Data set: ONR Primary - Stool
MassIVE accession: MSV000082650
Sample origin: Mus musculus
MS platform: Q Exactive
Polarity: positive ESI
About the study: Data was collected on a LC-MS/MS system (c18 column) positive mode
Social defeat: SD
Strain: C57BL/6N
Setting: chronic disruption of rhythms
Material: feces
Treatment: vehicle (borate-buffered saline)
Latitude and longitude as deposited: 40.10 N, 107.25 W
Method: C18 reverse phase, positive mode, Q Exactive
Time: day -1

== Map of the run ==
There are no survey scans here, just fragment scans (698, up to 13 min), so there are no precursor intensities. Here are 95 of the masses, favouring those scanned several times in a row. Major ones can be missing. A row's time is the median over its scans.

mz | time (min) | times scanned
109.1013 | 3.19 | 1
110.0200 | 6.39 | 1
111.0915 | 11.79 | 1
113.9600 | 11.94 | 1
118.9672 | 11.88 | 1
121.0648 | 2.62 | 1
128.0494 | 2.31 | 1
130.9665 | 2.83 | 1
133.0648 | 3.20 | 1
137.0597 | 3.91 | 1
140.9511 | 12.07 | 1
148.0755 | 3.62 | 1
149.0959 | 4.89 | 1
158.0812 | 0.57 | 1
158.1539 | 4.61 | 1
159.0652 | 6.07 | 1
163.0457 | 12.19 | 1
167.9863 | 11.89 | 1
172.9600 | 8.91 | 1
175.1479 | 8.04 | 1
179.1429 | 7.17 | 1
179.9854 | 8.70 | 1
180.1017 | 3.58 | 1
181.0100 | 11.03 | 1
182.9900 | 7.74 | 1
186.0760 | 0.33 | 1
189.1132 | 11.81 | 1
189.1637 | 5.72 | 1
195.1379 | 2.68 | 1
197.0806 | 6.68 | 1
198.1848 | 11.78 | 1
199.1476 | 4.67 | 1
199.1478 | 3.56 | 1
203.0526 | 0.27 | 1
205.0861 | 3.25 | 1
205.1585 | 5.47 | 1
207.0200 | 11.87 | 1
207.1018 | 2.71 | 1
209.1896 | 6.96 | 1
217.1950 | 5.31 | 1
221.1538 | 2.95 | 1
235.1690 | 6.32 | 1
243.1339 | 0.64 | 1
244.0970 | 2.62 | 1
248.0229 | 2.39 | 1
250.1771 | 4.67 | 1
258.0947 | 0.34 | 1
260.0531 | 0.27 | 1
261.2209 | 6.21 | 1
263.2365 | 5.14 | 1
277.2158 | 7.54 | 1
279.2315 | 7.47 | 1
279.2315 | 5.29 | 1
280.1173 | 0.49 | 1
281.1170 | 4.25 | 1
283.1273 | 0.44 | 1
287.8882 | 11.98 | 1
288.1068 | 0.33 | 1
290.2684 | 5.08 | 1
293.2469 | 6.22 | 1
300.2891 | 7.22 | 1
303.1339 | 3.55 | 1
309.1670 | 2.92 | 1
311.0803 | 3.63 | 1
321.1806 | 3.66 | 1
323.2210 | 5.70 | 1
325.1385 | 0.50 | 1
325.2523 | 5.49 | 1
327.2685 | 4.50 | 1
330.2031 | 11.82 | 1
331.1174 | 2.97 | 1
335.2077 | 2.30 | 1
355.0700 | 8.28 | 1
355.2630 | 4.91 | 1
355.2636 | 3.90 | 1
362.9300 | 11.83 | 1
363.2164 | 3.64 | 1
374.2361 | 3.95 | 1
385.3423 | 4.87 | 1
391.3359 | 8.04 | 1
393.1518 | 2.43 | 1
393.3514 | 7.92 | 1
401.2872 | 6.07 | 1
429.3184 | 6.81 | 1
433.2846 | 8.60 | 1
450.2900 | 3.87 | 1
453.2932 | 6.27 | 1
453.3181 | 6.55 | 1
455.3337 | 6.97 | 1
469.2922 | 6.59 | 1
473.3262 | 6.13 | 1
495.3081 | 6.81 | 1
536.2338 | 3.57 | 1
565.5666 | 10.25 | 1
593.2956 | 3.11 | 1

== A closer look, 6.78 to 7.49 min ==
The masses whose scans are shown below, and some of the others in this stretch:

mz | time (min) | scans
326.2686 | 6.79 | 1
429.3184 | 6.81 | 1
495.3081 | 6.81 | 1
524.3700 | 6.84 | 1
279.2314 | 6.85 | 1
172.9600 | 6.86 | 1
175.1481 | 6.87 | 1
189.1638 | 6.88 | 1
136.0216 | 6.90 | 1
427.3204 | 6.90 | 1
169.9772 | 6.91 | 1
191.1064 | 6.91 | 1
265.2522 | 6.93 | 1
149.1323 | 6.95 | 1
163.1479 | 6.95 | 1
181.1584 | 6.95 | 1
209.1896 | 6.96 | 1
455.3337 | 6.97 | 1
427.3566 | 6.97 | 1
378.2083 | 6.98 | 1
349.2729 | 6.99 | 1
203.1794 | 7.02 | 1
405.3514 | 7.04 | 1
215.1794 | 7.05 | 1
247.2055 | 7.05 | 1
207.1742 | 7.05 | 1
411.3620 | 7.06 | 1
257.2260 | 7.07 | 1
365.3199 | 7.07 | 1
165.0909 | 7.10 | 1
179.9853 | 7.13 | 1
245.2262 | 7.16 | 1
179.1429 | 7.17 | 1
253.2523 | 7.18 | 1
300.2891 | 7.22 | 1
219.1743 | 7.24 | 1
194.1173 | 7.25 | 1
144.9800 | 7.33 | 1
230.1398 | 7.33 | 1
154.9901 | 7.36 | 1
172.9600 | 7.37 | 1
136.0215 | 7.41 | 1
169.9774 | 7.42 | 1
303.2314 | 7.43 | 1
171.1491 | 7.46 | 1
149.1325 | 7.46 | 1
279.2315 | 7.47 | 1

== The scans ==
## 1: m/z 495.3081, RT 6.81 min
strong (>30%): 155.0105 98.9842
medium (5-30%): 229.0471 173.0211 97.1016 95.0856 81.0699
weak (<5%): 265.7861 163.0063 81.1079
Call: Ion C24H48O8P+, likely [M+H]+ of C24H47O8P; structure open. (p = 0.98). Class: Glycerophospholipids.
Peak assignments: 81.0699 C6H9+; 95.0856 C7H11+; 97.1016 C7H13+; 98.9842 H4O4P+; 155.0105 C3H8O5P+; 173.0211 C3H10O6P+; 229.0471 C6H14O7P+

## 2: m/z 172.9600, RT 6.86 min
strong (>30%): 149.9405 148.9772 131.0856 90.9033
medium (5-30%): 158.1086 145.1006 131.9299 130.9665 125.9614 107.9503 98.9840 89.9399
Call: Likely inorganic or metal-containing ion. (p = 0.80)

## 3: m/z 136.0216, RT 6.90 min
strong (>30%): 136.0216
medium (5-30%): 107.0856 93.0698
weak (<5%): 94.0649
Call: Ion formula probably C7H6NS+.

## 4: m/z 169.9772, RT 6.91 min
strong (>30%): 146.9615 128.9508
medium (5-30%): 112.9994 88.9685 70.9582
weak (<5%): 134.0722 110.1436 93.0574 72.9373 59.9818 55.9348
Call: Likely inorganic or metal-containing ion. (p = 0.80)

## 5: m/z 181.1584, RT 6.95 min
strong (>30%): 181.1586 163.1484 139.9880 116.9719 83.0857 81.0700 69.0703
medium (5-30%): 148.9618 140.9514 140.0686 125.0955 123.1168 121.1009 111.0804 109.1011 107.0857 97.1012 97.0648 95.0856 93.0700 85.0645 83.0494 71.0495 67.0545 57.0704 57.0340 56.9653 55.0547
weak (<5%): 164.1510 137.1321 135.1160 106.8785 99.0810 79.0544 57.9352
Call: The ion is C12H21O+. (p = 1.00).
Peak assignments: 55.0547 C4H7+; 57.0340 C3H5O+; 57.0704 C4H9+; 67.0545 C5H7+; 69.0703 C5H9+; 71.0495 C4H7O+; 81.0700 C6H9+; 83.0494 C5H7O+ (loss of C7H14); 83.0857 C6H11+ (loss of C6H10O); 85.0645 C5H9O+ (loss of C7H12); 93.0700 C7H9+ (loss of C5H12O); 95.0856 C7H11+ (loss of C5H10O); 97.0648 C6H9O+ (loss of C6H12); 97.1012 C7H13+ (loss of C5H8O); 99.0810 C6H11O+ (loss of C6H10); 107.0857 C8H11+ (loss of C4H10O); 109.1011 C8H13+ (loss of C4H8O); 111.0804 C7H11O+ (loss of C5H10); 121.1009 C9H13+ (loss of C3H8O); 123.1168 C9H15+ (loss of C3H6O); 125.0955 C8H13O+ (loss of C4H8); 163.1484 C12H19+ (loss of H2O); 181.1586 C12H21O+ (precursor)

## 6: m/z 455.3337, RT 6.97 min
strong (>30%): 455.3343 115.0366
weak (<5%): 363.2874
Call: Ion C24H48NaO6+, likely [M+Na]+ of C24H48O6; structure open. (p = 1.00).
Peak assignments: 115.0366 C3H8NaO3+; 363.2874 C21H40NaO3+ (loss of C3H8O3); 455.3343 C24H48NaO6+ (precursor)

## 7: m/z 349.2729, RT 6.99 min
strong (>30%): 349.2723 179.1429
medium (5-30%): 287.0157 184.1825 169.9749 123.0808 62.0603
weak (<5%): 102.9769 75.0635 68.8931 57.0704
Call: The ion is C22H37O3+. This scan alone may not settle the call. (p = 0.97).
Peak assignments: 57.0704 C4H9+; 123.0808 C8H11O+; 179.1429 C12H19O+; 349.2723 C22H37O3+ (precursor)

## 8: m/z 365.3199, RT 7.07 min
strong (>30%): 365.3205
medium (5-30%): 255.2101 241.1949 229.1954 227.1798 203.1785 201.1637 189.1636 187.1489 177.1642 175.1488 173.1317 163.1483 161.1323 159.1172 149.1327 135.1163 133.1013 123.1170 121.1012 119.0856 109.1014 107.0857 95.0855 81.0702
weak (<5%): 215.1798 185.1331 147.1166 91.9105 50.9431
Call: Ion formula probably C27H41+. (p = 0.88).
Peak assignments: 81.0702 C6H9+; 95.0855 C7H11+; 107.0857 C8H11+; 109.1014 C8H13+; 119.0856 C9H11+; 121.1012 C9H13+; 123.1170 C9H15+; 133.1013 C10H13+; 135.1163 C10H15+; 147.1166 C11H15+; 149.1327 C11H17+; 159.1172 C12H15+; 161.1323 C12H17+; 163.1483 C12H19+; 173.1317 C13H17+; 175.1488 C13H19+; 177.1642 C13H21+; 185.1331 C14H17+; 187.1489 C14H19+; 189.1636 C14H21+; 201.1637 C15H21+; 215.1798 C16H23+; 227.1798 C17H23+; 229.1954 C17H25+; 241.1949 C18H25+; 255.2101 C19H27+; 365.3205 C27H41+ (precursor)

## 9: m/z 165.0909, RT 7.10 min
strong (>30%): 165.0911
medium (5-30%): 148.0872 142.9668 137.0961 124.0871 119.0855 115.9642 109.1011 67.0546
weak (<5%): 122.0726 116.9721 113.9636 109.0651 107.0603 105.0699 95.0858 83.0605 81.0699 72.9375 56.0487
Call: [M+H]+ of C10H12O2; best candidate, uncertain: Duroquinone, CC1=C(C)C(=O)C(C)=C(C)C1=O. (p = 0.63).
Chance of each structure for C10H12O2 [M+H]+: 0.63 Duroquinone, CC1=C(C)C(=O)C(C)=C(C)C1=O; 0.04 CC1=C2CCC(C)C=C2OC1=O; 0.33 other
Peak assignments: 67.0546 C5H7+ (loss of C5H6O2); 81.0699 C6H9+ (loss of C4H4O2); 95.0858 C7H11+ (loss of C3H2O2); 109.1011 C8H13+ (loss of C2O2); 119.0855 C9H11+ (loss of CH2O2); 122.0726 C8H10O+•; 137.0961 C9H13O+ (loss of CO); 165.0911 C10H13O2+ (precursor)

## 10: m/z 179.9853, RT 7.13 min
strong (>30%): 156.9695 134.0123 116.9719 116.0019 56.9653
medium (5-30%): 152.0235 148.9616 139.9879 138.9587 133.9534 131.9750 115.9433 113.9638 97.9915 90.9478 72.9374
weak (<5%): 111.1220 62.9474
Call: Likely inorganic or metal-containing ion. (p = 0.80)

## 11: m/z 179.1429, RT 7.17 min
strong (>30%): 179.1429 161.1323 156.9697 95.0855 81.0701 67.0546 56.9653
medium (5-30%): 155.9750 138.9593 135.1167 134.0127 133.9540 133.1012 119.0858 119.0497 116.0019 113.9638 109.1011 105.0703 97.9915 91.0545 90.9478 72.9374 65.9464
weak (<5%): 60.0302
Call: The ion is C12H19O+.

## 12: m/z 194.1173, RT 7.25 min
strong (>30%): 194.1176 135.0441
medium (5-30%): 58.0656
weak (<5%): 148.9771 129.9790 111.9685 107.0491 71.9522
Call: [M]+ of C11H16NO2; best candidate, uncertain: (4-carboxyphenyl)methyl-trimethylazanium, C[N+](C)(C)Cc1ccc(C(=O)O)cc1. (p = 0.58).
Chance of each structure for C11H16NO2 [M]+: 0.58 (4-carboxyphenyl)methyl-trimethylazanium, C[N+](C)(C)Cc1ccc(C(=O)O)cc1; 0.06 (3-carboxyphenyl)methyl-trimethylazanium, C[N+](C)(C)Cc1cccc(C(=O)O)c1; 0.36 other
Peak assignments: 58.0656 C3H8N+; 135.0441 C8H7O2+ (loss of C3H9N); 194.1176 C11H16NO2+ (precursor)

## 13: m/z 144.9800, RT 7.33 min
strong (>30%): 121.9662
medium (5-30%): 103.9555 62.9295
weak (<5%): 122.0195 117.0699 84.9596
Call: Likely inorganic or metal-containing ion. (p = 0.80)

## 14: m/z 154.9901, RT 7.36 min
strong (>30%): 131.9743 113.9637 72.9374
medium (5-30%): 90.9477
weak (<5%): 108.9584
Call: Likely inorganic or metal-containing ion. (p = 0.80)

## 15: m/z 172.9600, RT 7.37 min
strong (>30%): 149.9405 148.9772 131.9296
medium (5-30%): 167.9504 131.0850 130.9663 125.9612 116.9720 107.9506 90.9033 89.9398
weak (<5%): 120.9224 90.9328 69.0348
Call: Likely inorganic or metal-containing ion. (p = 0.80)

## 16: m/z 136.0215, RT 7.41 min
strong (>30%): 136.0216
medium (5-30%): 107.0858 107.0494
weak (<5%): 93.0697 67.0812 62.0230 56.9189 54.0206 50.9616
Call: Likely inorganic or metal-containing ion. This scan alone may not settle the call. (p = 0.78)

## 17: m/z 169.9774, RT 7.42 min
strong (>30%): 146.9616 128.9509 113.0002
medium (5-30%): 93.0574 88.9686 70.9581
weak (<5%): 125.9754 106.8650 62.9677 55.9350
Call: Likely inorganic or metal-containing ion. (p = 0.80)

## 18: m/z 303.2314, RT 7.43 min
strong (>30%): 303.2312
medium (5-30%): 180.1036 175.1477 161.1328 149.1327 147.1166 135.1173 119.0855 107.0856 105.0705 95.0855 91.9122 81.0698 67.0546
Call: The ion is C20H31O2+. (p = 1.00). Class: Fatty Acyls.
Peak assignments: 67.0546 C5H7+; 81.0698 C6H9+; 95.0855 C7H11+; 105.0705 C8H9+; 107.0856 C8H11+; 119.0855 C9H11+; 135.1173 C10H15+; 147.1166 C11H15+; 149.1327 C11H17+; 161.1328 C12H17+; 175.1477 C13H19+; 303.2312 C20H31O2+ (precursor)

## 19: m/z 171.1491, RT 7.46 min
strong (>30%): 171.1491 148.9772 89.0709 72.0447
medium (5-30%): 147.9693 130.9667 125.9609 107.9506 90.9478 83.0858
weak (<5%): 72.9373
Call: Tentatively 3-Cyclohexyl-1,1-dimethylurea, CN(C)C(=O)NC1CCCCC1 or a related isomer (C9H18N2O, [M+H]+). (p = 0.64).
Chance of each structure for C9H18N2O [M+H]+: 0.46 3-Cyclohexyl-1,1-dimethylurea, CN(C)C(=O)NC1CCCCC1; 0.54 other
Peak assignments: 72.0447 C3H6NO+ (loss of C6H13N); 83.0858 C6H11+ (loss of C3H8N2O); 89.0709 C3H9N2O+ (loss of C6H10); 171.1491 C9H19N2O+ (precursor)

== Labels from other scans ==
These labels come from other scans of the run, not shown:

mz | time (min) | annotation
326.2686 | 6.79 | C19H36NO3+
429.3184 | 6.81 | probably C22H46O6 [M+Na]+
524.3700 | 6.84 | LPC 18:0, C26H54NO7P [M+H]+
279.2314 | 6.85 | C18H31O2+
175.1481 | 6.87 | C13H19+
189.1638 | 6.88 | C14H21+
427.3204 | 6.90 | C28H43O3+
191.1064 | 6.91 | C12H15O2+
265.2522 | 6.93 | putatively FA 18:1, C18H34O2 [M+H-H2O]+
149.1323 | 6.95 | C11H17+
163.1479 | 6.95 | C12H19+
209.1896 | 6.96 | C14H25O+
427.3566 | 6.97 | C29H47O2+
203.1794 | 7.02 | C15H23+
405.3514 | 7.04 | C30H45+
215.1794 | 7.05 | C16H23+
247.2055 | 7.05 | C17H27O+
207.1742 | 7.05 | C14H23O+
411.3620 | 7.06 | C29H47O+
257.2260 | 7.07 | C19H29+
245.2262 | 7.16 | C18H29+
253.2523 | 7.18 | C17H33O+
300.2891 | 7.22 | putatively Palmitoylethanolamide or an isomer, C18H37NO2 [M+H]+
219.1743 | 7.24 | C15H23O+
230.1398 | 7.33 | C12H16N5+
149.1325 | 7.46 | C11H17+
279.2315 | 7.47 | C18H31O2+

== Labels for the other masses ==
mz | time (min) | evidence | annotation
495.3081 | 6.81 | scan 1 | probably C24H47O8P [M+H]+
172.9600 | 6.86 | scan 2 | probably an inorganic or metal-containing ion
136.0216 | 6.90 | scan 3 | tentatively C7H6NS+
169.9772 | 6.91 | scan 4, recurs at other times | probably an inorganic or metal-containing ion (perhaps background, or a peak's tail)
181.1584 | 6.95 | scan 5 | C12H21O+
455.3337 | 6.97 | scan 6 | probably C24H48O6 [M+Na]+
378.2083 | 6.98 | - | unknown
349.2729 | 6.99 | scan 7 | probably C22H37O3+
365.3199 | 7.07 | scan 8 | tentatively C27H41+
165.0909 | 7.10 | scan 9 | tentatively Duroquinone, C10H12O2 [M+H]+
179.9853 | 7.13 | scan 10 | probably an inorganic or metal-containing ion
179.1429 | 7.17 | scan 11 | probably C12H19O+
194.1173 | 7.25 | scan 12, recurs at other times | tentatively (4-carboxyphenyl)methyl-trimethylazanium, C11H16NO2 [M]+, usually a lab contaminant (perhaps background, or a peak's tail)
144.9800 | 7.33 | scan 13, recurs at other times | probably an inorganic or metal-containing ion (perhaps background, or a peak's tail)
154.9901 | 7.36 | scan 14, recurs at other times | probably an inorganic or metal-containing ion (perhaps background, or a peak's tail)
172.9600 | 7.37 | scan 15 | probably an inorganic or metal-containing ion
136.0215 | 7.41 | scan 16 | probably an inorganic or metal-containing ion
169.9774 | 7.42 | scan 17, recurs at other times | probably an inorganic or metal-containing ion (perhaps background, or a peak's tail)
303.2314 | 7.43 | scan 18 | C20H31O2+
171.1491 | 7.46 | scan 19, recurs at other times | tentatively 3-Cyclohexyl-1,1-dimethylurea or an isomer, C9H18N2O [M+H]+ (perhaps background, or a peak's tail)